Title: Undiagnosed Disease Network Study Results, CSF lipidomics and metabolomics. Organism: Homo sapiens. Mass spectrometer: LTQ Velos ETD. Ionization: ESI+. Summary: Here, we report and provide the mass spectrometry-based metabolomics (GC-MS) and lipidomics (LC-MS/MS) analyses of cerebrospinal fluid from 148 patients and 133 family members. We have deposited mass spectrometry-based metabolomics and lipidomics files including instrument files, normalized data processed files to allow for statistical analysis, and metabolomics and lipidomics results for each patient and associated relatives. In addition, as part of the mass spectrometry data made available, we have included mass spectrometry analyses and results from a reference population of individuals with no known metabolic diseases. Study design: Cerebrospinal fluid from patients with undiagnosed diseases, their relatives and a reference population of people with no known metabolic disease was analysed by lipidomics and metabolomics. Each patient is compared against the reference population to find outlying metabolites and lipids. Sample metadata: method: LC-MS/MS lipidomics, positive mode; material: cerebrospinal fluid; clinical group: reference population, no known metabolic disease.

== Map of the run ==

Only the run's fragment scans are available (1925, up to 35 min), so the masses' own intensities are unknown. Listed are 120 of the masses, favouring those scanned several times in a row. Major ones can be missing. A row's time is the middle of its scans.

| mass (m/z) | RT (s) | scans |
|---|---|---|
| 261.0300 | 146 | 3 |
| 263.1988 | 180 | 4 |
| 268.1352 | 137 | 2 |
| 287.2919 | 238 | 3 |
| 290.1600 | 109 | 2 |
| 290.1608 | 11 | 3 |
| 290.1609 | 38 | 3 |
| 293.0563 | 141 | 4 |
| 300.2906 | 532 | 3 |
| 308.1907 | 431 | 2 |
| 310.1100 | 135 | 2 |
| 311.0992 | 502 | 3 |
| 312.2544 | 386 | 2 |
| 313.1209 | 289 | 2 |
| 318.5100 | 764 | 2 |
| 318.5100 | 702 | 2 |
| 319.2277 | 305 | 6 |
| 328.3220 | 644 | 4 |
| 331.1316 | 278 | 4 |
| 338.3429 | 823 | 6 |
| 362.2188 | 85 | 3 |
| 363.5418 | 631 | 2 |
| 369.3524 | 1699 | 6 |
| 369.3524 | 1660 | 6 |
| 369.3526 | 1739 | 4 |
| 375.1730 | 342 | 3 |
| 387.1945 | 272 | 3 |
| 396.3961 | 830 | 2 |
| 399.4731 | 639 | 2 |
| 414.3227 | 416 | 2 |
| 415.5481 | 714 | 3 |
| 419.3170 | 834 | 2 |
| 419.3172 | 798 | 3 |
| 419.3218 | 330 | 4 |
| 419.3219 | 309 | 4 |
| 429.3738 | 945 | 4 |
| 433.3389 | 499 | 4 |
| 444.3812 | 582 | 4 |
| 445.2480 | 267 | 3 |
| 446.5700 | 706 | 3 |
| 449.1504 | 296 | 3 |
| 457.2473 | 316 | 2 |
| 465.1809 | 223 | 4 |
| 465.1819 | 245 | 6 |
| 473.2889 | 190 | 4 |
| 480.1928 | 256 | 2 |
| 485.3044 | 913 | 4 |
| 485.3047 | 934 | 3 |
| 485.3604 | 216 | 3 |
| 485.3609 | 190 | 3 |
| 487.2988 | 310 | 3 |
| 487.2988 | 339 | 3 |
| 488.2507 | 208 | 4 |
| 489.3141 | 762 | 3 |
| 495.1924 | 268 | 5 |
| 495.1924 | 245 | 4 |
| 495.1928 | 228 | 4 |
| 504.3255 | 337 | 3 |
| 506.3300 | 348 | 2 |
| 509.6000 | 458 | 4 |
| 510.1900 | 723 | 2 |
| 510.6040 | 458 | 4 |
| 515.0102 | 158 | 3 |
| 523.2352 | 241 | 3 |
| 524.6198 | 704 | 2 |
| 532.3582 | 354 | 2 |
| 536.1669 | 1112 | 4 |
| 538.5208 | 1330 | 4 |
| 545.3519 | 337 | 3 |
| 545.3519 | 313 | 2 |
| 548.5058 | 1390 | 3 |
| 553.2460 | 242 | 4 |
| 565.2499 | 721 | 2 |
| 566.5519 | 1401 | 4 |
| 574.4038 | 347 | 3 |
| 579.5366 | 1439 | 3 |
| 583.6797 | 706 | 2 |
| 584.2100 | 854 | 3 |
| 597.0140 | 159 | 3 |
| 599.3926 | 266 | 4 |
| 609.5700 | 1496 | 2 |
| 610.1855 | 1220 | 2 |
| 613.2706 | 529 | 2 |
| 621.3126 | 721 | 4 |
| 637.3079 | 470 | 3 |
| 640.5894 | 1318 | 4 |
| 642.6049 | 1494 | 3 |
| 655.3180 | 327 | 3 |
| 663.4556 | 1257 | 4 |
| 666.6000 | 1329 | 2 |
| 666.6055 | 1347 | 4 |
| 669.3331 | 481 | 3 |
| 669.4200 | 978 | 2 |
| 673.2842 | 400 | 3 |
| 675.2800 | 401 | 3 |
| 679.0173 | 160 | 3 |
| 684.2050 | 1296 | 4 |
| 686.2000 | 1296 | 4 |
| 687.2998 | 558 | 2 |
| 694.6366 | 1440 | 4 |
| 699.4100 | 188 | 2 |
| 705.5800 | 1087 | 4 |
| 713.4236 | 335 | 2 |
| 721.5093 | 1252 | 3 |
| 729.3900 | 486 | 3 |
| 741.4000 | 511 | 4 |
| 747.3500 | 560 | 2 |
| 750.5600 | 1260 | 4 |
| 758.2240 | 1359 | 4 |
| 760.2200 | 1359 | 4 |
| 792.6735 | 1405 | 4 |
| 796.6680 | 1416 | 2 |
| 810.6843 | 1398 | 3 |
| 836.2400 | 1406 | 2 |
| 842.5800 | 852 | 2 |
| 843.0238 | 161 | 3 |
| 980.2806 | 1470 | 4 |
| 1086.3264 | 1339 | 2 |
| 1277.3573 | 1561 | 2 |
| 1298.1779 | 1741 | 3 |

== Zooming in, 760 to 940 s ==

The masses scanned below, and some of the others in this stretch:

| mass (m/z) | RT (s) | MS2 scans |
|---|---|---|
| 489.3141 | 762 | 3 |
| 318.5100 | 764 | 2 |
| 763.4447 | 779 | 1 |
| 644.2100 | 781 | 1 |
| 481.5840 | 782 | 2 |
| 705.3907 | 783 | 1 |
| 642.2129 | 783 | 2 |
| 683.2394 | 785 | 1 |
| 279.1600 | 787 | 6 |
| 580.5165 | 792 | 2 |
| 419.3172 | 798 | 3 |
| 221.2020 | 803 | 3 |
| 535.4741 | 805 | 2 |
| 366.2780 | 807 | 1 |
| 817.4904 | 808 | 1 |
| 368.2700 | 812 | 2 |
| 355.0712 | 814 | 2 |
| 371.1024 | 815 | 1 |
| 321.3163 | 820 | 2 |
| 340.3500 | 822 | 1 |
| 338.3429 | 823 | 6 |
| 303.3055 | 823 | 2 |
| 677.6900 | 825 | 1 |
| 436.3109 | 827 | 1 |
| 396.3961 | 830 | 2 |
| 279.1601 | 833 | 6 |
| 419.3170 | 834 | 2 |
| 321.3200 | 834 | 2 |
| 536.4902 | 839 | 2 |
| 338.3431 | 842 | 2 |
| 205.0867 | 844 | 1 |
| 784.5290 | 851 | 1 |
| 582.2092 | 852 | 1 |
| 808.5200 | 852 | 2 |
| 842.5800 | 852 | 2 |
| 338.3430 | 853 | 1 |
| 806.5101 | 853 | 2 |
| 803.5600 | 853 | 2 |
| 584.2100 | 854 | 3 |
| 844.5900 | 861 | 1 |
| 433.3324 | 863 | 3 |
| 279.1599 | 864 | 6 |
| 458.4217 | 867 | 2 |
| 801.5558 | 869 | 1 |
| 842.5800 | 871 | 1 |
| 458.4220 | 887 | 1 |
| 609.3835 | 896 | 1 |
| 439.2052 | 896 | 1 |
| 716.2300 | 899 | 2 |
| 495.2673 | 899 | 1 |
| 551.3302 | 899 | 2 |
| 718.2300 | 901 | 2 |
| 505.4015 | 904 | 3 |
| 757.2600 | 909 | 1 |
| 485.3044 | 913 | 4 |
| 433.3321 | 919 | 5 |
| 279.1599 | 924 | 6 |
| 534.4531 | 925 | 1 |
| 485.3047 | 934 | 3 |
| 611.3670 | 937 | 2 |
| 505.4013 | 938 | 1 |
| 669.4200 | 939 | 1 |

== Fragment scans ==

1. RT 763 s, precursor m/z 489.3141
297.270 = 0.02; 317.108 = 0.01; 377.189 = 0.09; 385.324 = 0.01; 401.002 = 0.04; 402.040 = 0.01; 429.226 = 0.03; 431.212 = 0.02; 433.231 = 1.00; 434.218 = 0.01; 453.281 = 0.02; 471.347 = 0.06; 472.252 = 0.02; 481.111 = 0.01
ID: Composition C29H46O4P+; not identified further. This scan alone may not settle the call. Some main peaks are unassigned, so the spectrum may be mixed.

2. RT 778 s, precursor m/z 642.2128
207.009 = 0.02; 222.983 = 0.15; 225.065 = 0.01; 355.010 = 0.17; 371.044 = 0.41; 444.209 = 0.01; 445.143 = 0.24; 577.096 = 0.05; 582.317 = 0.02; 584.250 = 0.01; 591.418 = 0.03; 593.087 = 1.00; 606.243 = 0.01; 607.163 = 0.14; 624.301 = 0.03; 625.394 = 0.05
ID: Reads as siloxane background ion. This scan alone may not settle the call.

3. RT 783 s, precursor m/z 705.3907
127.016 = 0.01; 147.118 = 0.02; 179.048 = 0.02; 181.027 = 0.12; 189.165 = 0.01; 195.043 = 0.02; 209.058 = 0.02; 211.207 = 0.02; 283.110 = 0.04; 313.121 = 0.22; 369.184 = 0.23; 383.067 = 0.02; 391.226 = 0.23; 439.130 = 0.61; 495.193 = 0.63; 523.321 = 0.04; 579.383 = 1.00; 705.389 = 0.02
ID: Ranked ion formulas (unconfirmed): C42H58O7P+ 0.16. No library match.

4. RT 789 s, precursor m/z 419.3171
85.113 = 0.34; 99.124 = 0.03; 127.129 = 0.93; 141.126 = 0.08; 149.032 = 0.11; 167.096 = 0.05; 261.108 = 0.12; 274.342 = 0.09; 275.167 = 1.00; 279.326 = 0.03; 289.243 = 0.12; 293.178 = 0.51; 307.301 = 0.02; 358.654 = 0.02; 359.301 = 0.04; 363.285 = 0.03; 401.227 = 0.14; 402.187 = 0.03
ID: Tentative composition C26H43O4+. This scan alone may not settle the call. Some main peaks are unassigned, so the spectrum may be mixed.

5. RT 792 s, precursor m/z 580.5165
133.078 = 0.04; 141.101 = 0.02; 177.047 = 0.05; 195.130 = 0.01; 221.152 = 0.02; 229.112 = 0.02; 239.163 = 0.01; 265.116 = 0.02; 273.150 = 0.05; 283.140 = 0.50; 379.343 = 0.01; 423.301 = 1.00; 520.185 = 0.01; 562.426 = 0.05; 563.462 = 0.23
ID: Tentative composition C32H70NO7+. This scan alone may not settle the call. Some main peaks are unassigned, so the spectrum may be mixed.

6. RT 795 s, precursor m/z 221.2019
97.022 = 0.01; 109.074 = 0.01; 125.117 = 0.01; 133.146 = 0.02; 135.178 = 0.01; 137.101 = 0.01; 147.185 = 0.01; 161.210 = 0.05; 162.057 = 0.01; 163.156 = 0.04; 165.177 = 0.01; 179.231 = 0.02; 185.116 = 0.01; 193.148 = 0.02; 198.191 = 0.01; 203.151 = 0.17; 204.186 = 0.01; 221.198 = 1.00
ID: No confident formula. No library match.

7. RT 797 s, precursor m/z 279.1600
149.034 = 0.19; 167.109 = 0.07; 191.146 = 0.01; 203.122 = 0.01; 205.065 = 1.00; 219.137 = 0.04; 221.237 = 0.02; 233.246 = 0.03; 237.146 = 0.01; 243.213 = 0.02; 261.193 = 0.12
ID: Tentative composition C16H23O4+. Some main peaks are unassigned, so the spectrum may be mixed.

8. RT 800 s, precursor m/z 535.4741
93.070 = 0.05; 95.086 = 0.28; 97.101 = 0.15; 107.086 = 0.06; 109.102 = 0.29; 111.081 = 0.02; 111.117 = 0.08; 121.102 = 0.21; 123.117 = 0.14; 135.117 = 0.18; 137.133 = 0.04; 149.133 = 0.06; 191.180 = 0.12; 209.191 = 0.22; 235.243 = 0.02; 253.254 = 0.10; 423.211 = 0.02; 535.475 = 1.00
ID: Tentative composition C34H63O4+.
Peak assignments:
93.070 = C7H9+
95.086 = C7H11+
97.101 = C7H13+
107.086 = C8H11+
109.102 = C8H13+
111.081 = C7H11O+
111.117 = C8H15+
121.102 = C9H13+
123.117 = C9H15+
135.117 = C10H15+
137.133 = C10H17+
149.133 = C11H17+
191.180 = C14H23+
209.191 = C14H25O+
235.243 = C17H31+
253.254 = C17H33O+
535.475 = C34H63O4+ precursor

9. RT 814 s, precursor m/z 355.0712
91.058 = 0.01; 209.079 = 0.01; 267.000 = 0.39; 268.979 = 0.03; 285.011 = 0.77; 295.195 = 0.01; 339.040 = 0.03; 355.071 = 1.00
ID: Reads as siloxane background ion.

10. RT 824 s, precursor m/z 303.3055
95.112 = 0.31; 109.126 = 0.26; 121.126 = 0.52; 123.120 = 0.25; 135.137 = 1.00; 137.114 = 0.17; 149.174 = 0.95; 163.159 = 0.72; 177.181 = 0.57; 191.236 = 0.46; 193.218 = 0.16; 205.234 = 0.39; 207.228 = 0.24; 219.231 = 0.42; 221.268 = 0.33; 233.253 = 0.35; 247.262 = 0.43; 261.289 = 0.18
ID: Composition C22H39+; not identified further. This scan alone may not settle the call.

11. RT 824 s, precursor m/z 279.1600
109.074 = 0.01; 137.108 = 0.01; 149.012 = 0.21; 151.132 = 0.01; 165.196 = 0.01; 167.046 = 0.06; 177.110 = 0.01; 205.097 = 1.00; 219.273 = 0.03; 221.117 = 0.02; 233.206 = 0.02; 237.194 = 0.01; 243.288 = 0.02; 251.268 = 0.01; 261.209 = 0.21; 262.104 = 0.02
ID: Composition C16H23O4+; not identified further. This scan alone may not settle the call. Some main peaks are unassigned, so the spectrum may be mixed.

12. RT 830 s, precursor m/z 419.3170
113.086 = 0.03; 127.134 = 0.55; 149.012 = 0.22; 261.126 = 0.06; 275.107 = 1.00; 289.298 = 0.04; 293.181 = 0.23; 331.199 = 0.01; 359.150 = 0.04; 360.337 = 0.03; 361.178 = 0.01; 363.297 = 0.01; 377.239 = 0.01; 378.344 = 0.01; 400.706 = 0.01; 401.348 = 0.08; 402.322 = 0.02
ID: Tentative composition C26H43O4+. This scan alone may not settle the call. Some main peaks are unassigned, so the spectrum may be mixed.

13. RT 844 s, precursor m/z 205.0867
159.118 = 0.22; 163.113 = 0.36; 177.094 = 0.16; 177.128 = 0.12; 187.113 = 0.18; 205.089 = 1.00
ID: Tentative composition C12H13O3+. This scan alone may not settle the call.

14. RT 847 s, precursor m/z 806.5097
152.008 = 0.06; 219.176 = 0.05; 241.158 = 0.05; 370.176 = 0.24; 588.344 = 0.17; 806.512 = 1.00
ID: [M+Na]+ of C48H69N3O6; a weak lead is CC(C)Cc1cc(Cn2c(=O)n(Cc3cc(CC(C)C)c(O)c(C(C)(C)C)c3)c(=O)n(Cc3cc(CC(C)C)c(O)c(C(C)(C)C)c3)c2=O)cc(C(C)(C)C)c1O or something close to it. Likely class: Benzene and substituted derivatives.
Peak assignments:
152.008 = C3H3N3NaO3+
219.176 = C15H23O+
806.512 = C48H69N3NaO6+ precursor

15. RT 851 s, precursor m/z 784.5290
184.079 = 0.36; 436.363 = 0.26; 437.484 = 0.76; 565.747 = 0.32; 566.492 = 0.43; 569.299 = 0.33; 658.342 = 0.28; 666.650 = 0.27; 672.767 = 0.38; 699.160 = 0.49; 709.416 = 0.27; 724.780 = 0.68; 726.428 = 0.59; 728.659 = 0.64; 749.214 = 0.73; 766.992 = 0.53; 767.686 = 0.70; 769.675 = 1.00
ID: Appears at about the same time as scan 14, and together they fit one molecule, C48H69N3O6, as [M+Na]+ there and [M+H]+ here. The ion is then C48H70N3O6+.

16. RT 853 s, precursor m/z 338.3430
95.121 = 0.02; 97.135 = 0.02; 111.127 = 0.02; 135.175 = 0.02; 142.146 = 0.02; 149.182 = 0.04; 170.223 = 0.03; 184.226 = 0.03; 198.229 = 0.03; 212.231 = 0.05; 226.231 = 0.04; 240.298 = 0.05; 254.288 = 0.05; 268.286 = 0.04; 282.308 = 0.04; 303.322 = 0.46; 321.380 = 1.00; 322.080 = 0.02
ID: Composition C22H44NO+; not identified further. This scan alone may not settle the call. Some main peaks are unassigned, so the spectrum may be mixed.

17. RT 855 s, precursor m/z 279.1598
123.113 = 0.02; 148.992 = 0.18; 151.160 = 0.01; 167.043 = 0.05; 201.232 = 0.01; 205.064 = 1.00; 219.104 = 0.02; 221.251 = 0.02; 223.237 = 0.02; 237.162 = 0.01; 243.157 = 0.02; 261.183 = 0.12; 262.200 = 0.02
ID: Composition C16H23O4+; not identified further. This scan alone may not settle the call. Some main peaks are unassigned, so the spectrum may be mixed.

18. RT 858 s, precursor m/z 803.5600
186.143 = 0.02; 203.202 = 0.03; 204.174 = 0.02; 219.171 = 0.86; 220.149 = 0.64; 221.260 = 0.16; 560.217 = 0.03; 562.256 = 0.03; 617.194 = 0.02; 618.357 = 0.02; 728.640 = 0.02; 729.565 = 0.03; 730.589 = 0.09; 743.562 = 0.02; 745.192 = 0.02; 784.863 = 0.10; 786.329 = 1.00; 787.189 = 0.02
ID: Tentative composition C48H73N4O6+. What was isolated is the M+2 isotope of that ion.

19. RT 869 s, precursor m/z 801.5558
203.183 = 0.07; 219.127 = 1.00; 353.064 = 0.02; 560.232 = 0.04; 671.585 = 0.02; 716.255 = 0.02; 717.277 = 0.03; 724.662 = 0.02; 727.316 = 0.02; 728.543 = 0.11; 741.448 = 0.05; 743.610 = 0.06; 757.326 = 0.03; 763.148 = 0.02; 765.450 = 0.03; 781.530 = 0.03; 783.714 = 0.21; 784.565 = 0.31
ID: Tentatively Irganox 3114, CC(C)(C)c1cc(Cn2c(=O)n(Cc3cc(C(C)(C)C)c(O)c(C(C)(C)C)c3)c(=O)n(Cc3cc(C(C)(C)C)c(O)c(C(C)(C)C)c3)c2=O)cc(C(C)(C)C)c1O (C48H69N3O6, [M+NH4]+). This scan alone may not settle the call.
Possible structures for C48H69N3O6 [M+NH4]+ (probability):
Irganox 3114, CC(C)(C)c1cc(Cn2c(=O)n(Cc3cc(C(C)(C)C)c(O)c(C(C)(C)C)c3)c(=O)n(Cc3cc(C(C)(C)C)c(O)c(C(C)(C)C)c3)c2=O)cc(C(C)(C)C)c1O (0.53)
something else (0.47)

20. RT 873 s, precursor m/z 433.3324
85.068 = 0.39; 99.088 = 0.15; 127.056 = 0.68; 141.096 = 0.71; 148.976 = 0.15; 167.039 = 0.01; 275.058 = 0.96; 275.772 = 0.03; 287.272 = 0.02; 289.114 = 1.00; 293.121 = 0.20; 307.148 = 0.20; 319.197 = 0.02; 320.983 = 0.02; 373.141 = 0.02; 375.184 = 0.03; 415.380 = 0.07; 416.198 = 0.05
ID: Tentative composition C27H45O4+. This scan alone may not settle the call. Some main peaks are unassigned, so the spectrum may be mixed.

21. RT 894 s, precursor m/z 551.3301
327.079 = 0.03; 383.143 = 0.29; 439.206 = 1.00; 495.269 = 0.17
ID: Tentatively bis(2,4-ditert-butylphenyl) phenyl phosphate, CC(C)(C)c1ccc(OP(=O)(Oc2ccccc2)Oc2ccc(C(C)(C)C)cc2C(C)(C)C)c(C(C)(C)C)c1 (C34H47O4P, [M+H]+). Likely class: Organic phosphoric acids and derivatives.
Peak assignments:
383.143 = C22H24O4P+
439.206 = C26H32O4P+
495.269 = C30H40O4P+ (loss of C4H8)
Possible structures for C34H47O4P [M+H]+ (probability):
bis(2,4-ditert-butylphenyl) phenyl phosphate, CC(C)(C)c1ccc(OP(=O)(Oc2ccccc2)Oc2ccc(C(C)(C)C)cc2C(C)(C)C)c(C(C)(C)C)c1 (0.55)
something else (0.45)

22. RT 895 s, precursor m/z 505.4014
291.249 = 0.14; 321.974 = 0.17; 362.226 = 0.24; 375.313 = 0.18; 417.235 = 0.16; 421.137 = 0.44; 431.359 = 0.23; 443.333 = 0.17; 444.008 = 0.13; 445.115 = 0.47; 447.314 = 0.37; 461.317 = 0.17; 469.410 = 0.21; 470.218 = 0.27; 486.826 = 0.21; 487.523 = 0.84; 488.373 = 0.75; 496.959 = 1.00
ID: Tentative composition C30H53N2O4+.

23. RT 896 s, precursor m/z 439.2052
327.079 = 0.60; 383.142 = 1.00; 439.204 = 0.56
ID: Likely formula C26H31O4P ([M+H]+, ion C26H32O4P+).
Peak assignments:
327.079 = C18H16O4P+
383.142 = C22H24O4P+ (loss of C4H8)
439.204 = C26H32O4P+ precursor

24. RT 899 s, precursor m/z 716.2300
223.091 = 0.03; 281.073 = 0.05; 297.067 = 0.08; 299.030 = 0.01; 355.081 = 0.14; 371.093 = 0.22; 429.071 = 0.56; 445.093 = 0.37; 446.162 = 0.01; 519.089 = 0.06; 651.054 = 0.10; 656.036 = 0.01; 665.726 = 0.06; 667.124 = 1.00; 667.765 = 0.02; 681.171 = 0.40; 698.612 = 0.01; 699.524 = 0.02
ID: Reads as siloxane background ion. This scan alone may not settle the call.

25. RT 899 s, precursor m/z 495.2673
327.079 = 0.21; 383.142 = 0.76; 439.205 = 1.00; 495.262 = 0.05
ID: Tentatively tris(4-tert-butylphenyl) phosphate, CC(C)(C)c1ccc(OP(=O)(Oc2ccc(C(C)(C)C)cc2)Oc2ccc(C(C)(C)C)cc2)cc1 (C30H39O4P, [M+H]+). Likely class: Organic phosphoric acids and derivatives.
Peak assignments:
327.079 = C18H16O4P+
383.142 = C22H24O4P+
439.205 = C26H32O4P+ (loss of C4H8)
495.262 = C30H40O4P+ precursor
Possible structures for C30H39O4P [M+H]+ (probability):
tris(4-tert-butylphenyl) phosphate, CC(C)(C)c1ccc(OP(=O)(Oc2ccc(C(C)(C)C)cc2)Oc2ccc(C(C)(C)C)cc2)cc1 (0.53)
Tris(tert-butylphenyl) phosphate, CC(C)(C)c1ccccc1OP(=O)(Oc1ccccc1C(C)(C)C)Oc1ccccc1C(C)(C)C (0.09)
tris[4-(2-methylpropyl)phenyl] phosphate, CC(C)Cc1ccc(OP(=O)(Oc2ccc(CC(C)C)cc2)Oc2ccc(CC(C)C)cc2)cc1 (0.06)
something else (0.32)

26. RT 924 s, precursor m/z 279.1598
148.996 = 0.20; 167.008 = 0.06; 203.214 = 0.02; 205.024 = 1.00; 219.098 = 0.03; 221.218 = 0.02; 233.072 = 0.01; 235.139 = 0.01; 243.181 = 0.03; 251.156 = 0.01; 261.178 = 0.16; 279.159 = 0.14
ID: Composition C16H23O4+; not identified further. This scan alone may not settle the call. Some main peaks are unassigned, so the spectrum may be mixed.

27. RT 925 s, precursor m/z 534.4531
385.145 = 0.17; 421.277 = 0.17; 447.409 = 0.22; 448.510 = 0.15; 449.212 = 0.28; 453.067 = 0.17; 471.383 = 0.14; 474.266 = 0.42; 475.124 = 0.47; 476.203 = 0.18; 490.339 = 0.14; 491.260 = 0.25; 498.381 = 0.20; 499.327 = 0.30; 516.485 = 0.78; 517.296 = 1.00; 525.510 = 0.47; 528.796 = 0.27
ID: Tentative composition C33H60NO4+. This scan alone may not settle the call. Some main peaks are unassigned, so the spectrum may be mixed.

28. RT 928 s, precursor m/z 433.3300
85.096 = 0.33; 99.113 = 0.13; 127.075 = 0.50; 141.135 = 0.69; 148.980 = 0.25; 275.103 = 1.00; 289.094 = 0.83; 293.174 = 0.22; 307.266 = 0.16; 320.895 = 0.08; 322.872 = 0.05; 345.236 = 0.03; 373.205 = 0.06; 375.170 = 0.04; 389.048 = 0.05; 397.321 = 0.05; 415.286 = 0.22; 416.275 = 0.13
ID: Tentative composition C27H45O4+. This scan alone may not settle the call. Some main peaks are unassigned, so the spectrum may be mixed.

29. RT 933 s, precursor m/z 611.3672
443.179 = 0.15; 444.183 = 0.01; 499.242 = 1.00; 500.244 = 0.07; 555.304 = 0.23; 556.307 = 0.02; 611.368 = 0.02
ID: Tentative composition C40H52O3P+. Likely class: Benzene and substituted derivatives.
Peak assignments:
443.179 = C28H28O3P+
499.242 = C32H36O3P+
555.304 = C36H44O3P+ (loss of C4H8)
611.368 = C40H52O3P+ precursor
Possible structures for C40H51O3P [M+H]+ (probability):
CC(C)(C)c1ccc(OP(Oc2ccc(-c3ccccc3)cc2)Oc2ccc(C(C)(C)C)cc2C(C)(C)C)c(C(C)(C)C)c1 (in silico) (0.10)
something else (0.90)

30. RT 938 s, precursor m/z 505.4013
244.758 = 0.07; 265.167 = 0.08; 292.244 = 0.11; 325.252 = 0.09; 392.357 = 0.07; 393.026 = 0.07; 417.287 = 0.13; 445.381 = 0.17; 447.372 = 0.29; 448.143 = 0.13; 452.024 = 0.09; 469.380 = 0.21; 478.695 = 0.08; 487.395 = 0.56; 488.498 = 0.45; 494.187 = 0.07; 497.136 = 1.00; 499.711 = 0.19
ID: Tentative composition C30H53N2O4+. This scan alone may not settle the call.

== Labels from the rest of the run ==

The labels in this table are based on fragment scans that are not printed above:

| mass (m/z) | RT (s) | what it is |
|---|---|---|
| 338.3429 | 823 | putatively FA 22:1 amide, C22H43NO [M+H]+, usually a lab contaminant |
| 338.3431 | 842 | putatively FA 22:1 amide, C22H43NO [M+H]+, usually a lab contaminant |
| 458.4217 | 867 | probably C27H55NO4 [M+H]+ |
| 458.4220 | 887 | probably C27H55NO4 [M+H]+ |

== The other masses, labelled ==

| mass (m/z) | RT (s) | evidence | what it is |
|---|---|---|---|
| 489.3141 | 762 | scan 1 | probably C29H46O4P+ (the spectrum may be mixed) |
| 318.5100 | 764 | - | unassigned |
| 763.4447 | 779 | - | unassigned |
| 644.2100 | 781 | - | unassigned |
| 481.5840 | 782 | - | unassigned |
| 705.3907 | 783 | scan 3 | unassigned |
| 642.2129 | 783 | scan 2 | probably a siloxane background ion |
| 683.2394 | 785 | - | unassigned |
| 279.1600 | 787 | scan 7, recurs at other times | tentatively C16H23O4+ (the spectrum may be mixed) (perhaps background, or a peak's tail) |
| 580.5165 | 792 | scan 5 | tentatively C32H70NO7+ (the spectrum may be mixed) |
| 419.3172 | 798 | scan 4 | tentatively C26H43O4+ (the spectrum may be mixed) |
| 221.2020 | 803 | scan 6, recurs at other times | unassigned (perhaps background, or a peak's tail) |
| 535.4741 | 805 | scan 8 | tentatively C34H63O4+ |
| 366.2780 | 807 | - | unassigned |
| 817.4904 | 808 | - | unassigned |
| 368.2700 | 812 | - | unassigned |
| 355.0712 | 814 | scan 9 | probably a siloxane background ion |
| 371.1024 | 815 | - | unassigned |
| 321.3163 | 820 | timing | probably [M+H-NH3]+ of the molecule that gives 338.3429 (putatively FA 22:1 amide), usually a lab contaminant |
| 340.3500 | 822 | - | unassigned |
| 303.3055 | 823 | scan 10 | probably C22H39+ |
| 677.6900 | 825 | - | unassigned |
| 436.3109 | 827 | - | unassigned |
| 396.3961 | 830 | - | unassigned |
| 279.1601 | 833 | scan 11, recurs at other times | probably C16H23O4+ (the spectrum may be mixed) (perhaps background, or a peak's tail) |
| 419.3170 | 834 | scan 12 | tentatively C26H43O4+ (the spectrum may be mixed) |
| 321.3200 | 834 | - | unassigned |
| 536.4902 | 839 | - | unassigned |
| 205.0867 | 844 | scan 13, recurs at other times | tentatively C12H13O3+ (perhaps background, or a peak's tail) |
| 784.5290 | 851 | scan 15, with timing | probably [M+H]+ of the molecule that gives 806.5101 (C48H69N3O6), usually a lab contaminant |
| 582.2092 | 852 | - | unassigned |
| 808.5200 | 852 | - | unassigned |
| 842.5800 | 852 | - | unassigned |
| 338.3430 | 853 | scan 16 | probably C22H44NO+ (the spectrum may be mixed) |
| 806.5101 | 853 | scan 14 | tentatively CC(C)Cc1cc(Cn2c(=O)n(Cc3cc(CC(C)C)c(O)c(C(C)(C)C)c3)c(=O)n(Cc3cc(CC(C)C)c(O)c(C(C)(C)C)c3)c2=O)cc(C(C)(C)C)c1O or an isomer, C48H69N3O6 [M+Na]+, usually a lab contaminant |
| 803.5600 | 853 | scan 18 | perhaps an isotope peak of C48H73N4O6+ |
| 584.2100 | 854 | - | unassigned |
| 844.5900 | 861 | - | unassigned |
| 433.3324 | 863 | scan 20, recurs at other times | tentatively C27H45O4+ (the spectrum may be mixed) (perhaps background, or a peak's tail) |
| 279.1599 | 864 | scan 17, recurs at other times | probably C16H23O4+ (the spectrum may be mixed) (perhaps background, or a peak's tail) |
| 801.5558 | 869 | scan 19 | tentatively Irganox 3114, C48H69N3O6 [M+NH4]+, usually a lab contaminant |
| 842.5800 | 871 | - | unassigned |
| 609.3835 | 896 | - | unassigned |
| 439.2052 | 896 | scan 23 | probably C26H31O4P [M+H]+ |
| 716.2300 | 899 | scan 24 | probably a siloxane background ion |
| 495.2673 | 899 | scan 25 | tentatively tris(4-tert-butylphenyl) phosphate, C30H39O4P [M+H]+, usually a lab contaminant |
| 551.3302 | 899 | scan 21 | tentatively bis(2,4-ditert-butylphenyl) phenyl phosphate, C34H47O4P [M+H]+, usually a lab contaminant |
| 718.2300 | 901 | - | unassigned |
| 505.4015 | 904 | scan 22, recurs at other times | tentatively C30H53N2O4+ (perhaps background, or a peak's tail) |
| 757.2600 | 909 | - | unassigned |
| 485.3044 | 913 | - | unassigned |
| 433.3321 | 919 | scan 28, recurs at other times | tentatively C27H45O4+ (the spectrum may be mixed) (perhaps background, or a peak's tail) |
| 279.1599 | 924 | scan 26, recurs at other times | probably C16H23O4+ (the spectrum may be mixed) (perhaps background, or a peak's tail) |
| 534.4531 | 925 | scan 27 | tentatively C33H60NO4+ (the spectrum may be mixed) |
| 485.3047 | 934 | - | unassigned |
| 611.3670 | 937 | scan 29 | tentatively C40H52O3P+ |
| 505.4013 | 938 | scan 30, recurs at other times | tentatively C30H53N2O4+ (perhaps background, or a peak's tail) |
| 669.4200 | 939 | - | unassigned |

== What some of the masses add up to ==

- At 823 s, 2 masses probably come from one molecule, putatively FA 22:1 amide (C22H43NO), usually a lab contaminant: 338.3429 [M+H]+ and 321.3163 [M+H-NH3]+.
- At 853 s, 2 masses probably come from one molecule, tentatively CC(C)Cc1cc(Cn2c(=O)n(Cc3cc(CC(C)C)c(O)c(C(C)(C)C)c3)c(=O)n(Cc3cc(CC(C)C)c(O)c(C(C)(C)C)c3)c2=O)cc(C(C)(C)C)c1O or an isomer (C48H69N3O6), usually a lab contaminant: 806.5101 [M+Na]+ and 784.5290 [M+H]+.